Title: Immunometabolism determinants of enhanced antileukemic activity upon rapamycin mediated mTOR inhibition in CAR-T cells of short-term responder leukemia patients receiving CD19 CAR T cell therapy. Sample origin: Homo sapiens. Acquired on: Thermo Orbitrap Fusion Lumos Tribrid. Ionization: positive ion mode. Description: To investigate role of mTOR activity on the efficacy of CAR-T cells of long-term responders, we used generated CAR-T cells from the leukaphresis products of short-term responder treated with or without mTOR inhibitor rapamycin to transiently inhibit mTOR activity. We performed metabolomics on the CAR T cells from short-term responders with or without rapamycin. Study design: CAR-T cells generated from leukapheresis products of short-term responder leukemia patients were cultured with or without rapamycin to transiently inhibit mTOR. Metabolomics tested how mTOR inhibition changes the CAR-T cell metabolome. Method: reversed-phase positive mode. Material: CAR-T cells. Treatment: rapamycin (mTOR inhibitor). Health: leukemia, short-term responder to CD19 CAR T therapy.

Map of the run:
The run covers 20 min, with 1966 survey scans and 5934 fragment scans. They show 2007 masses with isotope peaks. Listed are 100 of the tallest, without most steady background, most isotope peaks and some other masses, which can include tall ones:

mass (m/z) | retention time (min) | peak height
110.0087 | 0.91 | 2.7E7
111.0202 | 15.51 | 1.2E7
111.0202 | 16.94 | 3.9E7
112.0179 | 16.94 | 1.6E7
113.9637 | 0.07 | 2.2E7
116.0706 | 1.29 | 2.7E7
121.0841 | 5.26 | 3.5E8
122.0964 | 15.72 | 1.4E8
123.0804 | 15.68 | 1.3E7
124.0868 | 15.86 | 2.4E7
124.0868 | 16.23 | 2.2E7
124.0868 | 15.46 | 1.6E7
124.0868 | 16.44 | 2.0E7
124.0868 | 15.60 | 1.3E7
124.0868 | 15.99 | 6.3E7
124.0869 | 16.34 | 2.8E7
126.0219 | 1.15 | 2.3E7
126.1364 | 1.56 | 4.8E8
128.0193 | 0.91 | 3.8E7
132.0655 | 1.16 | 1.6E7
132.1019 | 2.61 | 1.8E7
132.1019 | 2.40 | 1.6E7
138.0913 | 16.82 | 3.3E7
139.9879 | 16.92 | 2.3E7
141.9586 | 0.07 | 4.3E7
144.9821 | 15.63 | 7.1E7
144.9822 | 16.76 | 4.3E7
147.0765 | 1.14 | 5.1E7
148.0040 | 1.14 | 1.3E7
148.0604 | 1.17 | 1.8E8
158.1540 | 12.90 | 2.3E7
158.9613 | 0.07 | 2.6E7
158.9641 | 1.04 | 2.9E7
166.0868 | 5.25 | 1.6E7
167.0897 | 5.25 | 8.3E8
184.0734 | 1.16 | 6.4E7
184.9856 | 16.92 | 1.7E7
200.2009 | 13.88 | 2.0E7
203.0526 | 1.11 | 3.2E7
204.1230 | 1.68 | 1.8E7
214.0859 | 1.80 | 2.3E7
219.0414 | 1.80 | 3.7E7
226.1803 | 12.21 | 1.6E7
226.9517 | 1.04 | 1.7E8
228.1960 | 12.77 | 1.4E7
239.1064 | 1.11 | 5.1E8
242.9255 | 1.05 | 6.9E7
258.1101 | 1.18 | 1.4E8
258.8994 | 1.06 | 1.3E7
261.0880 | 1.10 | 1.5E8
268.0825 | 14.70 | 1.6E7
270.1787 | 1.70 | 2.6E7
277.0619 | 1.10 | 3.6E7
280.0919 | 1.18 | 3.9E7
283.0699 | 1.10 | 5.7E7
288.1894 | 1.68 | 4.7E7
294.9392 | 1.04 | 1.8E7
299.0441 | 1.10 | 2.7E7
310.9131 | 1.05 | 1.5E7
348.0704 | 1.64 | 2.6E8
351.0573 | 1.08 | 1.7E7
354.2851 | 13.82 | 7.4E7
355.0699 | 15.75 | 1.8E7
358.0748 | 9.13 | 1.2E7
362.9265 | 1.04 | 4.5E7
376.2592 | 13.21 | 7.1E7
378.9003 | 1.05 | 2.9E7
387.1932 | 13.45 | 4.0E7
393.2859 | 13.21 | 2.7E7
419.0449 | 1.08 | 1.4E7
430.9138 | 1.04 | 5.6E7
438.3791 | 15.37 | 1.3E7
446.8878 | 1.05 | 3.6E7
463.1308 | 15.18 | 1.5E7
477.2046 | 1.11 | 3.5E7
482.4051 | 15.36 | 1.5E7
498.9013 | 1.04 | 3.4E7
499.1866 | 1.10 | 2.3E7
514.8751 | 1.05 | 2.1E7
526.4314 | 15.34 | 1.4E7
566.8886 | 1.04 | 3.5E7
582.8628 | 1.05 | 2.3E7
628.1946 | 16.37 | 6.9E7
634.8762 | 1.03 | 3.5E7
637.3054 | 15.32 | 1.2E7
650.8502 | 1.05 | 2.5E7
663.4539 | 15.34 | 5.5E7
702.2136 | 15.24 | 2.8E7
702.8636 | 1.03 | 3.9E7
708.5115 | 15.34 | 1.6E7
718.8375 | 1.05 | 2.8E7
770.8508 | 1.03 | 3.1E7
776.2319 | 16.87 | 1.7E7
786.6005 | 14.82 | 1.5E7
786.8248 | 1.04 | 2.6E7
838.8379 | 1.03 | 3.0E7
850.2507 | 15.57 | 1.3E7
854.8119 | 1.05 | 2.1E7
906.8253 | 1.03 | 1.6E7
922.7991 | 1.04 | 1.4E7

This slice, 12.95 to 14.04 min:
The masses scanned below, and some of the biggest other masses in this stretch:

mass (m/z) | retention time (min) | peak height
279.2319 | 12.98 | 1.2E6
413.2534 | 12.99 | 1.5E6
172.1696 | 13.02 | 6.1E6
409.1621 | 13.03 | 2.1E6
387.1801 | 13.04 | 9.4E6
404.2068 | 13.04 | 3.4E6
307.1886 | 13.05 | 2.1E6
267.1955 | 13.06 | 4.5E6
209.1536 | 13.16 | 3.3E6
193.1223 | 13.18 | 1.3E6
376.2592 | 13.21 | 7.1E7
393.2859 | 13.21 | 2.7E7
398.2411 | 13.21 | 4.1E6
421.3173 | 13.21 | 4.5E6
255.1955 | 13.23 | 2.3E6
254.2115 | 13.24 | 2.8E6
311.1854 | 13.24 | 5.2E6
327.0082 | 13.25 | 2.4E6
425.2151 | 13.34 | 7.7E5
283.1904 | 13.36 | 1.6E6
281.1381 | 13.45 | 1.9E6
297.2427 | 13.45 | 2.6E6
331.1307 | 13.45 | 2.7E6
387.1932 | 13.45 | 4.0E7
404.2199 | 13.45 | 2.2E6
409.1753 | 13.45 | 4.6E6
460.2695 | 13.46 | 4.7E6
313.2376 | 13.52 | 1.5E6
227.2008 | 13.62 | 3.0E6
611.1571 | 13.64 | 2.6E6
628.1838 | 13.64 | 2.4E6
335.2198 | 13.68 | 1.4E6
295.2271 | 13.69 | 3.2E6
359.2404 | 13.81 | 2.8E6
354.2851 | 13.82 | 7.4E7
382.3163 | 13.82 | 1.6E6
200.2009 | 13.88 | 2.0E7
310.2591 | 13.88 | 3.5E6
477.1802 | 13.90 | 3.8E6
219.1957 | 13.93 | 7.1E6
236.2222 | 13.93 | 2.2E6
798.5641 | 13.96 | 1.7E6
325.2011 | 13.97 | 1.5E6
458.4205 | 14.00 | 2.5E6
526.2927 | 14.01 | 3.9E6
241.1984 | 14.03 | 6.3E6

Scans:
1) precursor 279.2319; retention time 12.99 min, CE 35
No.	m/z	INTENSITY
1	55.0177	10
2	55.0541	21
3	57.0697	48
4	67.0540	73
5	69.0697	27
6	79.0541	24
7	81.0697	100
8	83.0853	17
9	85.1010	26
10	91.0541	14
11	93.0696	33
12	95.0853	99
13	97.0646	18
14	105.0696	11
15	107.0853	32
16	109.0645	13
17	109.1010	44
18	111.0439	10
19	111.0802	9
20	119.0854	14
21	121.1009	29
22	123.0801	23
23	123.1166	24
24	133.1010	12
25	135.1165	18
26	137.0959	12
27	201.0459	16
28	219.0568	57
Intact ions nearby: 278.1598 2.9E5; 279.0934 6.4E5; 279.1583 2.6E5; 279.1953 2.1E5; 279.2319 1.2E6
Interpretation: Composition C18H31O2+; not identified further. (p = 1.00). Class: Fatty Acyls.
Fragment ions: 55.0177 C3H3O+; 55.0541 C4H7+; 57.0697 C4H9+; 67.0540 C5H7+; 69.0697 C5H9+; 79.0541 C6H7+; 81.0697 C6H9+; 83.0853 C6H11+; 85.1010 C6H13+; 91.0541 C7H7+; 93.0696 C7H9+; 95.0853 C7H11+; 97.0646 C6H9O+; 105.0696 C8H9+; 107.0853 C8H11+; 109.0645 C7H9O+; 109.1010 C8H13+; 111.0439 C6H7O2+; 111.0802 C7H11O+; 119.0854 C9H11+; 121.1009 C9H13+; 123.0801 C8H11O+; 123.1166 C9H15+; 133.1010 C10H13+; 135.1165 C10H15+; 137.0959 C9H13O+

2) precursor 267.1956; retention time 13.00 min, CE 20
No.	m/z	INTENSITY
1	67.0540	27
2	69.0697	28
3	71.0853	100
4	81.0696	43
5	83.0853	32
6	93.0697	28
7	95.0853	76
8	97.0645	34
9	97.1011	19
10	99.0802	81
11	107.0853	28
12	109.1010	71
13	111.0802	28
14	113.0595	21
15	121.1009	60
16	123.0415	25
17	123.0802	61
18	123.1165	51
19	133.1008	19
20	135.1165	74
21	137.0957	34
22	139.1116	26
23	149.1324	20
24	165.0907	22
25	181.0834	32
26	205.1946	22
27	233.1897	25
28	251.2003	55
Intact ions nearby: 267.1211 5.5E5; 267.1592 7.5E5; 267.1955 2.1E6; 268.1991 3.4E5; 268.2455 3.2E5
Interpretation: Ion formula probably C16H27O3+. (p = 0.86).
Fragment ions: 67.0540 C5H7+; 69.0697 C5H9+; 71.0853 C5H11+; 81.0696 C6H9+; 83.0853 C6H11+; 93.0697 C7H9+; 95.0853 C7H11+; 97.0645 C6H9O+; 97.1011 C7H13+; 99.0802 C6H11O+; 107.0853 C8H11+; 109.1010 C8H13+; 111.0802 C7H11O+; 113.0595 C6H9O2+; 121.1009 C9H13+; 123.0802 C8H11O+; 123.1165 C9H15+; 133.1008 C10H13+; 135.1165 C10H15+; 137.0957 C9H13O+; 139.1116 C9H15O+; 149.1324 C11H17+; 165.0907 C10H13O2+; 205.1946 C15H25+

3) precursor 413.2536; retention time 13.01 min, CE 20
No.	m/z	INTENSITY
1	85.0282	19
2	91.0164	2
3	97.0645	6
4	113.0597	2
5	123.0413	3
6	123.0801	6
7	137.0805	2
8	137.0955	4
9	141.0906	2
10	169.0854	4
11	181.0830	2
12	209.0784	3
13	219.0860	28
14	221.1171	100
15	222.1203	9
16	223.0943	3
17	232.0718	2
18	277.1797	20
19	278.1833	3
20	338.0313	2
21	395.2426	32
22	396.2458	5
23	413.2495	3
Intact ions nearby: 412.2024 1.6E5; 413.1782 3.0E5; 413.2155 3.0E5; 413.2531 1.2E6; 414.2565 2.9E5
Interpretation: Ion formula probably C22H37O7+. (p = 0.61).
Fragment ions: 85.0282 C4H5O2+; 97.0645 C6H9O+; 123.0801 C8H11O+; 219.0860 C9H15O6+; 221.1171 C13H17O3+; 277.1797 C17H25O3+; 395.2426 C22H35O6+; 413.2495 precursor

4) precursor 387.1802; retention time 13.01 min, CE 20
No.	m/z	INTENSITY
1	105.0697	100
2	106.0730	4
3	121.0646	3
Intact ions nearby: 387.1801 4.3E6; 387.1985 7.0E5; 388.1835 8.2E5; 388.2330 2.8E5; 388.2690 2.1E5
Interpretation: Tentatively Cc1ccc(C2OC3COC(c4ccc(C)cc4)OC3C(C(O)CO)O2)cc1 (C22H26O6, [M+H]+). (p = 0.51).
Fragment ions: 105.0697 C8H9+
Possible structures for C22H26O6 [M+H]+ (probability): Cc1ccc(C2OC3COC(c4ccc(C)cc4)OC3C(C(O)CO)O2)cc1, p=0.51; Cc1ccc(C2OCC(C3OC(c4ccc(C)cc4)OC3C(O)CO)O2)cc1, p=0.05; Cc1ccc(C2OCC(C(O)C(O)C3COC(c4ccc(C)cc4)O3)O2)cc1, p=0.04; none of these, p=0.40

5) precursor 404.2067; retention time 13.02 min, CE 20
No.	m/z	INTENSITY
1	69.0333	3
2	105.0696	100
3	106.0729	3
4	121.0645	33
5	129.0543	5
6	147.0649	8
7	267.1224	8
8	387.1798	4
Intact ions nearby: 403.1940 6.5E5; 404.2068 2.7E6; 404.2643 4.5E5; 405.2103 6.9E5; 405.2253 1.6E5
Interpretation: Elutes with scan 4, and together they fit one molecule, C22H26O6, as [M+H]+ there and [M+NH4]+ here. So this ion is probably C22H30NO6+.
Fragment ions: 105.0696 C8H9+; 121.0645 C8H9O+; 129.0543 C6H9O3+; 147.0649 C6H11O4+; 267.1224 C14H19O5+
Possible structures for C22H26O6 [M+NH4]+ (probability): Cc1ccc(C2OC3COC(c4ccc(C)cc4)OC3C(C(O)CO)O2)cc1, p=0.47; Cc1ccc(C2OCC(C(O)C(O)C3COC(c4ccc(C)cc4)O3)O2)cc1, p=0.09; Cc1ccccc1C1OC2COC(c3ccccc3C)OC2C(C(O)CO)O1, p=0.04; Cc1ccc(C2OCC(C3OC(c4ccc(C)cc4)OC3C(O)CO)O2)cc1, p=0.03; none of these, p=0.37

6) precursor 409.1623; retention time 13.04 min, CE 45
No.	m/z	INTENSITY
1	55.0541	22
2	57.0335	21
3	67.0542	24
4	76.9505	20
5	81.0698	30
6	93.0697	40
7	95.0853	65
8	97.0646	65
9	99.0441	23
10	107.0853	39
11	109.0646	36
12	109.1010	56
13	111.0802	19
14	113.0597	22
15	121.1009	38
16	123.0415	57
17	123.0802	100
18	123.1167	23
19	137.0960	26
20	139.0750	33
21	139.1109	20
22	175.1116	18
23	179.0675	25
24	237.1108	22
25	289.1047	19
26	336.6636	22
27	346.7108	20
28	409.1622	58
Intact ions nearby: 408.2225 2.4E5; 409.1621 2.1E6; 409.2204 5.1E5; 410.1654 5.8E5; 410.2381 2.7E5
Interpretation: Appears at about the same time as scan 4, and the two masses fit one molecule, C22H26O6, as [M+H]+ there and [M+Na]+ here. The ion is then C22H26NaO6+.
Fragment ions: 55.0541 C4H7+; 57.0335 C3H5O+; 67.0542 C5H7+; 81.0698 C6H9+; 93.0697 C7H9+; 95.0853 C7H11+; 97.0646 C6H9O+; 99.0441 C5H7O2+; 107.0853 C8H11+; 109.0646 C7H9O+; 109.1010 C8H13+; 111.0802 C7H11O+; 113.0597 C6H9O2+; 121.1009 C9H13+; 123.0415 C5H8NaO2+; 123.0802 C8H11O+; 123.1167 C9H15+; 137.0960 C9H13O+; 139.0750 C8H11O2+; 139.1109 C9H15O+; 175.1116 C12H15O+; 179.0675 C8H12NaO3+; 237.1108 C13H17O4+; 289.1047 C14H18NaO5+; 409.1622 precursor

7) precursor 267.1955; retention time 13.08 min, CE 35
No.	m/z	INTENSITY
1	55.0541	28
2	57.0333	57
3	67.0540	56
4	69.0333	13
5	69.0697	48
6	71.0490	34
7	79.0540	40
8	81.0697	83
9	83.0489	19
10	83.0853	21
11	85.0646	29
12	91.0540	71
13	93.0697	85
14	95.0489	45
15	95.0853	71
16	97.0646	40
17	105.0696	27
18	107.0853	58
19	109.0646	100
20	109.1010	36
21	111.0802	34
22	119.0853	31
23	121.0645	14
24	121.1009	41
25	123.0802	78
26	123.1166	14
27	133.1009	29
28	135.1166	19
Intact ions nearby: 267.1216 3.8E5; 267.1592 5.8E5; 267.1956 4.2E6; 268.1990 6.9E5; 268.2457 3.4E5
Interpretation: Composition C16H27O3+; not identified further. (p = 0.99).
Fragment ions: 55.0541 C4H7+; 57.0333 C3H5O+; 67.0540 C5H7+; 69.0333 C4H5O+; 69.0697 C5H9+; 71.0490 C4H7O+; 79.0540 C6H7+; 81.0697 C6H9+; 83.0489 C5H7O+; 83.0853 C6H11+; 85.0646 C5H9O+; 91.0540 C7H7+; 93.0697 C7H9+; 95.0489 C6H7O+; 95.0853 C7H11+; 97.0646 C6H9O+; 105.0696 C8H9+; 107.0853 C8H11+; 109.0646 C7H9O+; 109.1010 C8H13+; 111.0802 C7H11O+; 119.0853 C9H11+; 121.0645 C8H9O+; 121.1009 C9H13+; 123.0802 C8H11O+; 123.1166 C9H15+; 133.1009 C10H13+; 135.1166 C10H15+

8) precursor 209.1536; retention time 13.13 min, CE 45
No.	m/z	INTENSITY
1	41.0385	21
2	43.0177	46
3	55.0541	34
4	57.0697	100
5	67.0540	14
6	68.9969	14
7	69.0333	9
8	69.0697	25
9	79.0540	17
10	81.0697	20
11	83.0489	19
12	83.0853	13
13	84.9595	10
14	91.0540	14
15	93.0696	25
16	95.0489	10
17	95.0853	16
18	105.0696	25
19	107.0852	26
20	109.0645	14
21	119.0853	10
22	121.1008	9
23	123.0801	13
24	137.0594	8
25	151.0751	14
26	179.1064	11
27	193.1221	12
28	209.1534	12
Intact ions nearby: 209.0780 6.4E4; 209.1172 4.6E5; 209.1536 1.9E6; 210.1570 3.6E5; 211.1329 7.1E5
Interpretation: Likely formula C13H20O2 ([M+H]+, ion C13H21O2+). (p = 0.87).
Fragment ions: 41.0385 C3H5+; 43.0177 C2H3O+; 55.0541 C4H7+; 57.0697 C4H9+; 67.0540 C5H7+; 68.9969 C3HO2+; 69.0333 C4H5O+; 69.0697 C5H9+; 79.0540 C6H7+; 81.0697 C6H9+; 83.0489 C5H7O+; 83.0853 C6H11+; 91.0540 C7H7+; 93.0696 C7H9+; 95.0489 C6H7O+; 95.0853 C7H11+; 105.0696 C8H9+; 107.0852 C8H11+; 109.0645 C7H9O+; 119.0853 C9H11+; 121.1008 C9H13+; 123.0801 C8H11O+; 137.0594 C8H9O2+; 151.0751 C9H11O2+; 179.1064 C11H15O2+; 193.1221 C12H17O2+; 209.1534 precursor

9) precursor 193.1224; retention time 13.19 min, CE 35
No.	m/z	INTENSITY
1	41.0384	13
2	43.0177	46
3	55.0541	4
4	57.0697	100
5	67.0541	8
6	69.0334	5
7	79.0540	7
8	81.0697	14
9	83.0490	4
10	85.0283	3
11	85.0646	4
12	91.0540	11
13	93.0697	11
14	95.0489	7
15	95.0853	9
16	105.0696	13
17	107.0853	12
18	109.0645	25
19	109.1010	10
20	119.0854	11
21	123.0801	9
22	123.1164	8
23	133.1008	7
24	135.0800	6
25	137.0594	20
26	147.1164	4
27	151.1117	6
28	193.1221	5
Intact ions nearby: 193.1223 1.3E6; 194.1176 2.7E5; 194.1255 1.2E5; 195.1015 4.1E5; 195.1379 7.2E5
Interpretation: Composition C12H17O2+; not identified further. (p = 0.96).
Fragment ions: 41.0384 C3H5+; 43.0177 C2H3O+; 57.0697 C4H9+; 67.0541 C5H7+; 69.0334 C4H5O+; 79.0540 C6H7+; 81.0697 C6H9+; 91.0540 C7H7+; 93.0697 C7H9+; 95.0489 C6H7O+; 95.0853 C7H11+; 105.0696 C8H9+; 107.0853 C8H11+; 109.0645 C7H9O+; 109.1010 C8H13+; 119.0854 C9H11+; 123.0801 C8H11O+; 123.1164 C9H15+; 133.1008 C10H13+; 135.0800 C9H11O+; 137.0594 C8H9O2+; 151.1117 C10H15O+; 193.1221 precursor

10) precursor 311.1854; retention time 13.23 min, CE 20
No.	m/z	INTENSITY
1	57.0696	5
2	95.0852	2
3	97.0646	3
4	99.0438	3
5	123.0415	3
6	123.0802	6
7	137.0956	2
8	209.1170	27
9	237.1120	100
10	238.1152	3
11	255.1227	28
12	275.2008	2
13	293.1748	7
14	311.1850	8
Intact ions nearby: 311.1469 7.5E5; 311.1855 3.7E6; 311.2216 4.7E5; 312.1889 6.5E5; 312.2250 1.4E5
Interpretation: Likely formula C17H26O5 ([M+H]+, ion C17H27O5+). (p = 0.79).
Fragment ions: 57.0696 C4H9+; 123.0802 C8H11O+; 209.1170 C12H17O3+; 237.1120 C13H17O4+; 255.1227 C13H19O5+; 293.1748 C17H25O4+; 311.1850 precursor

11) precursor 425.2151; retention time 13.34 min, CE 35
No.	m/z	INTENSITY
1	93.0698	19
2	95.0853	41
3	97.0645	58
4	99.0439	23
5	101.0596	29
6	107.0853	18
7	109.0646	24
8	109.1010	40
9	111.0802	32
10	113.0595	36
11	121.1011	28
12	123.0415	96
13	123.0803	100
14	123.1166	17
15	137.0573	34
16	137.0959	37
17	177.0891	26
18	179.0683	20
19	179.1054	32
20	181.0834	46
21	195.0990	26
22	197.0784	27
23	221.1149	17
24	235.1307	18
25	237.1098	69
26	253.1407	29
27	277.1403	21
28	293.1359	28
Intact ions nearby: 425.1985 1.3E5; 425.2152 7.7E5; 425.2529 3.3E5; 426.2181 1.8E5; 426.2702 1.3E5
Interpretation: Ion formula probably C20H34NaO8+. (p = 0.62).
Fragment ions: 93.0698 C7H9+; 95.0853 C7H11+; 97.0645 C6H9O+; 99.0439 C5H7O2+; 101.0596 C5H9O2+; 107.0853 C8H11+; 109.0646 C7H9O+; 109.1010 C8H13+; 111.0802 C7H11O+; 113.0595 C6H9O2+; 121.1011 C9H13+; 123.0415 C5H8NaO2+; 123.0803 C8H11O+; 123.1166 C9H15+; 137.0573 C6H10NaO2+; 137.0959 C9H13O+; 177.0891 C9H14NaO2+; 179.0683 C8H12NaO3+; 179.1054 C11H15O2+; 181.0834 C8H14NaO3+; 195.0990 C9H16NaO3+; 197.0784 C8H14NaO4+; 221.1149 C11H18NaO3+; 235.1307 C12H20NaO3+; 237.1098 C11H18NaO4+; 253.1407 C12H22NaO4+; 277.1403 C14H22NaO4+; 293.1359 C14H22NaO5+

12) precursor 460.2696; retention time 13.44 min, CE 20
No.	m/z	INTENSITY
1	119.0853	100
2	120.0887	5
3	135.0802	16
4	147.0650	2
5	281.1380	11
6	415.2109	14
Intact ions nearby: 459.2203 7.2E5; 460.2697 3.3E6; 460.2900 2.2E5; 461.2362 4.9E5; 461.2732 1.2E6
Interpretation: Formula only (level 4): ion C26H38NO6+; adduct uncertain.
Fragment ions: 119.0853 C9H11+; 135.0802 C9H11O+; 281.1380 C15H21O5+; 415.2109 C24H31O6+

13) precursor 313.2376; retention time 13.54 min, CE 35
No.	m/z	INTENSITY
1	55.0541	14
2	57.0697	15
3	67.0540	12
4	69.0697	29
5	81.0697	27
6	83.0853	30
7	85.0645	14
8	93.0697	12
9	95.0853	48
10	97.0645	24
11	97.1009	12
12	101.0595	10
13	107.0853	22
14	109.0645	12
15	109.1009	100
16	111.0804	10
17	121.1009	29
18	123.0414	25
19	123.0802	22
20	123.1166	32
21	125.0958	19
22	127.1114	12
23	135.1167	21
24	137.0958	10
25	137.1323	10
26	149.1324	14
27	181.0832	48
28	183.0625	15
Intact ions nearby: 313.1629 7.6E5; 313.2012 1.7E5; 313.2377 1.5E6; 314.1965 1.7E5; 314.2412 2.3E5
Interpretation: Composition C18H33O4+; not identified further. (p = 1.00).
Fragment ions: 55.0541 C4H7+; 57.0697 C4H9+; 67.0540 C5H7+; 69.0697 C5H9+; 81.0697 C6H9+; 83.0853 C6H11+; 85.0645 C5H9O+; 93.0697 C7H9+; 95.0853 C7H11+; 97.0645 C6H9O+; 97.1009 C7H13+; 101.0595 C5H9O2+; 107.0853 C8H11+; 109.0645 C7H9O+; 109.1009 C8H13+; 111.0804 C7H11O+; 121.1009 C9H13+; 123.0802 C8H11O+; 123.1166 C9H15+; 125.0958 C8H13O+; 127.1114 C8H15O+; 135.1167 C10H15+; 137.0958 C9H13O+; 137.1323 C10H17+; 149.1324 C11H17+

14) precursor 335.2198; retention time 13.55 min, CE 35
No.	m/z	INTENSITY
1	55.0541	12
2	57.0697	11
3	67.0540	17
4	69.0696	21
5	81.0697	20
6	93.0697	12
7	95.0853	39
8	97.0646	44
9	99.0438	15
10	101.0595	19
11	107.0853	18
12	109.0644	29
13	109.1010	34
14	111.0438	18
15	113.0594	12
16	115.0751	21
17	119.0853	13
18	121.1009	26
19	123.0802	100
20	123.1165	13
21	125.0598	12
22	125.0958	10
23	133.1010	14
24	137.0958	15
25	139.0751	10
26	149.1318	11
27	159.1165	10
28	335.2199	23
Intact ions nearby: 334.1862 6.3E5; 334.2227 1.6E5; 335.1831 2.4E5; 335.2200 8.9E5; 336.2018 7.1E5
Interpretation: Composition C18H32NaO4+; not identified further. Another ion of the same compound would help confirm this. (p = 0.95).
Fragment ions: 55.0541 C4H7+; 57.0697 C4H9+; 67.0540 C5H7+; 69.0696 C5H9+; 81.0697 C6H9+; 93.0697 C7H9+; 95.0853 C7H11+; 97.0646 C6H9O+; 99.0438 C5H7O2+; 101.0595 C5H9O2+; 107.0853 C8H11+; 109.0644 C7H9O+; 109.1010 C8H13+; 111.0438 C6H7O2+; 113.0594 C6H9O2+; 115.0751 C6H11O2+; 119.0853 C9H11+; 121.1009 C9H13+; 123.0802 C8H11O+; 123.1165 C9H15+; 125.0598 C7H9O2+; 125.0958 C8H13O+; 133.1010 C10H13+; 137.0958 C9H13O+; 139.0751 C8H11O2+; 149.1318 C11H17+; 159.1165 C12H15+; 335.2199 precursor

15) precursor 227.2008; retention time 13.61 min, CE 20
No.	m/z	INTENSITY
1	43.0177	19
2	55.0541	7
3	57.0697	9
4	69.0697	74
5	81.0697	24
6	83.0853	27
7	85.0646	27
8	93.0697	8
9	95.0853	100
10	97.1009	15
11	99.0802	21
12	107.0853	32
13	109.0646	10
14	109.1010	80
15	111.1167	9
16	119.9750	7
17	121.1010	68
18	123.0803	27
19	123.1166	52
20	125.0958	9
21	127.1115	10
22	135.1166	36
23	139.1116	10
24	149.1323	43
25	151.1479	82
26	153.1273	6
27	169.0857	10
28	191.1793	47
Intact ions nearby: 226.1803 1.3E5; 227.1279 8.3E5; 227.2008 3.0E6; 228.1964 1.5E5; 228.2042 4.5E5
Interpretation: Likely formula C14H26O2 ([M+H]+, ion C14H27O2+). (p = 0.95).
Fragment ions: 43.0177 C2H3O+; 55.0541 C4H7+; 57.0697 C4H9+; 69.0697 C5H9+; 81.0697 C6H9+; 83.0853 C6H11+; 85.0646 C5H9O+; 93.0697 C7H9+; 95.0853 C7H11+; 97.1009 C7H13+; 99.0802 C6H11O+; 107.0853 C8H11+; 109.0646 C7H9O+; 109.1010 C8H13+; 111.1167 C8H15+; 121.1010 C9H13+; 123.0803 C8H11O+; 123.1166 C9H15+; 125.0958 C8H13O+; 127.1115 C8H15O+; 139.1116 C9H15O+; 149.1323 C11H17+; 151.1479 C11H19+; 153.1273 C10H17O+; 191.1793 C14H23+

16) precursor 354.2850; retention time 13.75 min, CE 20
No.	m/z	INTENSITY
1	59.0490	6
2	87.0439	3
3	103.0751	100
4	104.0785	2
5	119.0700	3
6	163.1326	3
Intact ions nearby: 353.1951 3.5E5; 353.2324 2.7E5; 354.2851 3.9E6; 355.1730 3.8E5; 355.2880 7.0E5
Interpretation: Likely formula C17H36O6 ([M+NH4]+, ion C17H40NO6+). (p = 0.93). Class: Organooxygen compounds.
Fragment ions: 59.0490 C3H7O+; 103.0751 C5H11O2+
Possible structures for C17H36O6 [M+NH4]+ (probability): CCCCOCCOCCOCOCCOCCOCCCC, p=0.42; none of these, p=0.58

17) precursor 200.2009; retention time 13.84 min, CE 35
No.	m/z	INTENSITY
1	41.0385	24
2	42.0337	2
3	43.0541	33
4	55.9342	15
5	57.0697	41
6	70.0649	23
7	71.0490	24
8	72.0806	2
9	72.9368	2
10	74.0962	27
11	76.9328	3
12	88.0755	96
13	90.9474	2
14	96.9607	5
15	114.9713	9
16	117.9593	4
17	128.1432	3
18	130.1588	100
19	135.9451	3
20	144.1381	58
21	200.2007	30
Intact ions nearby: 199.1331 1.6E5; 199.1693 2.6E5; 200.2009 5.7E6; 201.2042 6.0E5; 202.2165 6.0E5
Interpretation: Likely formula C12H25NO ([M+H]+, ion C12H26NO+). (p = 0.97).
Fragment ions: 41.0385 C3H5+; 43.0541 C3H7+; 57.0697 C4H9+; 70.0649 C4H8N+; 71.0490 C4H7O+; 74.0962 C4H12N+; 88.0755 C4H10NO+; 130.1588 C8H20N+; 144.1381 C8H18NO+; 200.2007 precursor
Possible structures for C12H25NO [M+H]+ (probability): N,N-dibutylbutanamide, CCCCN(CCCC)C(=O)CCC, p=0.47; none of these, p=0.53

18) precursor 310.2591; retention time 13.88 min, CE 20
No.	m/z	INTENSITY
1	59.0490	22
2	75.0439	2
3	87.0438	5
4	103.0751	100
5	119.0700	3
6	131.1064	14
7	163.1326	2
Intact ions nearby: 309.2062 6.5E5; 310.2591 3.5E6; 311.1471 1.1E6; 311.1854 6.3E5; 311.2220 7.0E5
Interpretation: Likely formula C15H32O5 ([M+NH4]+, ion C15H36NO5+). (p = 0.97). Class: Organooxygen compounds.
Fragment ions: 59.0490 C3H7O+; 87.0438 C4H7O2+; 103.0751 C5H11O2+; 131.1064 C7H15O2+
Possible structures for C15H32O5 [M+NH4]+ (probability): CCCCOCCOCCOCOCCOCCCC (in silico), p=0.19; none of these, p=0.81

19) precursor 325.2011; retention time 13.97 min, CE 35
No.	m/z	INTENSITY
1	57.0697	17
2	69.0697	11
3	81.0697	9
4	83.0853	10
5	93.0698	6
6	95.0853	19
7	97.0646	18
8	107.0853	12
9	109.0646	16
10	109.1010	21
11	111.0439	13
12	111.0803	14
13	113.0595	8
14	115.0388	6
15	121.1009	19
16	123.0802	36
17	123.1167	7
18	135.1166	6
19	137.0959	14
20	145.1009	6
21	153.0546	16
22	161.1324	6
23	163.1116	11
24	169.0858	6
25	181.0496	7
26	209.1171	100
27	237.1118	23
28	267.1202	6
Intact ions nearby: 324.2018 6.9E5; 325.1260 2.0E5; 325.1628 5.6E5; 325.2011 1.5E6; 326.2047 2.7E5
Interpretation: Composition C18H29O5+; not identified further. (p = 0.95).
Fragment ions: 57.0697 C4H9+; 69.0697 C5H9+; 81.0697 C6H9+; 83.0853 C6H11+; 93.0698 C7H9+; 95.0853 C7H11+; 97.0646 C6H9O+; 107.0853 C8H11+; 109.0646 C7H9O+; 109.1010 C8H13+; 111.0439 C6H7O2+; 111.0803 C7H11O+; 113.0595 C6H9O2+; 115.0388 C5H7O3+; 121.1009 C9H13+; 123.0802 C8H11O+; 123.1167 C9H15+; 135.1166 C10H15+; 137.0959 C9H13O+; 145.1009 C11H13+; 153.0546 C8H9O3+; 161.1324 C12H17+; 163.1116 C11H15O+; 169.0858 C9H13O3+; 181.0496 C9H9O4+; 209.1171 C12H17O3+; 237.1118 C13H17O4+

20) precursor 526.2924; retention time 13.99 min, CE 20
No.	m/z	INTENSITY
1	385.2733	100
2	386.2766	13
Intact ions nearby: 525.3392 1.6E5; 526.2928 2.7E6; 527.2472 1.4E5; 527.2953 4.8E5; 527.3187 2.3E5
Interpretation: Composition C27H45NO7P+; not identified further. (p = 0.99). Class: Glycerophospholipids.
Fragment ions: 385.2733 C25H37O3+

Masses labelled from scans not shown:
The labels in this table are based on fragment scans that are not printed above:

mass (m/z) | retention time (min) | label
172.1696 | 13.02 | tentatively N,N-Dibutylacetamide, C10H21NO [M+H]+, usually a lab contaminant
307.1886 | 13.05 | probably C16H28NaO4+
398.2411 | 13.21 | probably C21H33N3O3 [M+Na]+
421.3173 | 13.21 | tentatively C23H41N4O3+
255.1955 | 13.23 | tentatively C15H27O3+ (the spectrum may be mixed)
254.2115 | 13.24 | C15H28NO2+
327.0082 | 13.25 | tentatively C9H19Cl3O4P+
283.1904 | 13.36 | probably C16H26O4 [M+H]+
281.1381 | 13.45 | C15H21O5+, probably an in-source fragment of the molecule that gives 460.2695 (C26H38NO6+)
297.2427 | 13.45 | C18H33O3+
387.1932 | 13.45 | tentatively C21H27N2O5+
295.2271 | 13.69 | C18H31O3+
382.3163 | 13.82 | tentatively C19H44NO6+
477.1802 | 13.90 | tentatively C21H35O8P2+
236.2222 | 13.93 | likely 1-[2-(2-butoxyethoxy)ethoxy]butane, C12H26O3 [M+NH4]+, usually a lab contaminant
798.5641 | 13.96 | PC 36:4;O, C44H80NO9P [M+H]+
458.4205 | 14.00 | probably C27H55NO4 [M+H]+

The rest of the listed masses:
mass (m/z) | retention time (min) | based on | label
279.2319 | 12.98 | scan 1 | C18H31O2+
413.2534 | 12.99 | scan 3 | tentatively C22H37O7+
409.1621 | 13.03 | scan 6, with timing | probably [M+Na]+ of the molecule that gives 387.1801 (C22H26O6)
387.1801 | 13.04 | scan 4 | tentatively Cc1ccc(C2OC3COC(c4ccc(C)cc4)OC3C(C(O)CO)O2)cc1, C22H26O6 [M+H]+
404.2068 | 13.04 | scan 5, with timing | probably [M+NH4]+ of the molecule that gives 387.1801 (C22H26O6)
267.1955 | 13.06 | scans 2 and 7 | tentatively C16H27O3+
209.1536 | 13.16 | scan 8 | probably C13H20O2 [M+H]+
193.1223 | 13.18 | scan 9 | C12H17O2+
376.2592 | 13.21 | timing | probably [M+H]+ of the molecule that gives 398.2411 (C21H33N3O3)
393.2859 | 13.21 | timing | probably [M+NH4]+ of the molecule that gives 398.2411 (C21H33N3O3)
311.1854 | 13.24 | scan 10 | probably C17H26O5 [M+H]+
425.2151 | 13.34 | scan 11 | tentatively C20H34NaO8+
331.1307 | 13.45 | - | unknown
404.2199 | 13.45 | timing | probably [M+NH4]+ of the molecule that gives 387.1932 (tentatively C21H26N2O5)
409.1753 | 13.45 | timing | probably [M+Na]+ of the molecule that gives 387.1932 (tentatively C21H26N2O5)
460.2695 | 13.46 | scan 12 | C26H38NO6+
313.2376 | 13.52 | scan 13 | C18H33O4+
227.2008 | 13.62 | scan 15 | probably C14H26O2 [M+H]+
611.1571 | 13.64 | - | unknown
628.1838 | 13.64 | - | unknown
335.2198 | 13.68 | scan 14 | probably C18H32NaO4+
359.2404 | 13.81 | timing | probably [M+Na]+ of the molecule that gives 354.2851 (C17H36O6)
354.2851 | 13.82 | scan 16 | probably C17H36O6 [M+NH4]+
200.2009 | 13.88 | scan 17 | probably C12H25NO [M+H]+
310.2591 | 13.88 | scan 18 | probably C15H32O5 [M+NH4]+
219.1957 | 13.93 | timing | probably [M+H]+ of the molecule that gives 236.2222 (likely 1-[2-(2-butoxyethoxy)ethoxy]butane), usually a lab contaminant
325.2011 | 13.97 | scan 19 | C18H29O5+
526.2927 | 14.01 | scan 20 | C27H45NO7P+
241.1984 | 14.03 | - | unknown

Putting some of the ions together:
- At 13.04 min, 3 masses probably come from one molecule, tentatively Cc1ccc(C2OC3COC(c4ccc(C)cc4)OC3C(C(O)CO)O2)cc1 (C22H26O6): 387.1801 [M+H]+, 409.1621 [M+Na]+ and 404.2068 [M+NH4]+.
- At 13.21 min, 3 masses probably come from one molecule, C21H33N3O3: 398.2411 [M+Na]+, 376.2592 [M+H]+ and 393.2859 [M+NH4]+.
- At 13.45 min, 3 masses probably come from one molecule, C21H26N2O5: 387.1932 [M+H]+, 409.1753 [M+Na]+ and 404.2199 [M+NH4]+.
- At 13.82 min, 2 masses probably come from one molecule, C17H36O6: 354.2851 [M+NH4]+ and 359.2404 [M+Na]+.
- At 13.93 min, 2 masses probably come from one molecule, likely 1-[2-(2-butoxyethoxy)ethoxy]butane (C12H26O3), usually a lab contaminant: 236.2222 [M+NH4]+ and 219.1957 [M+H]+.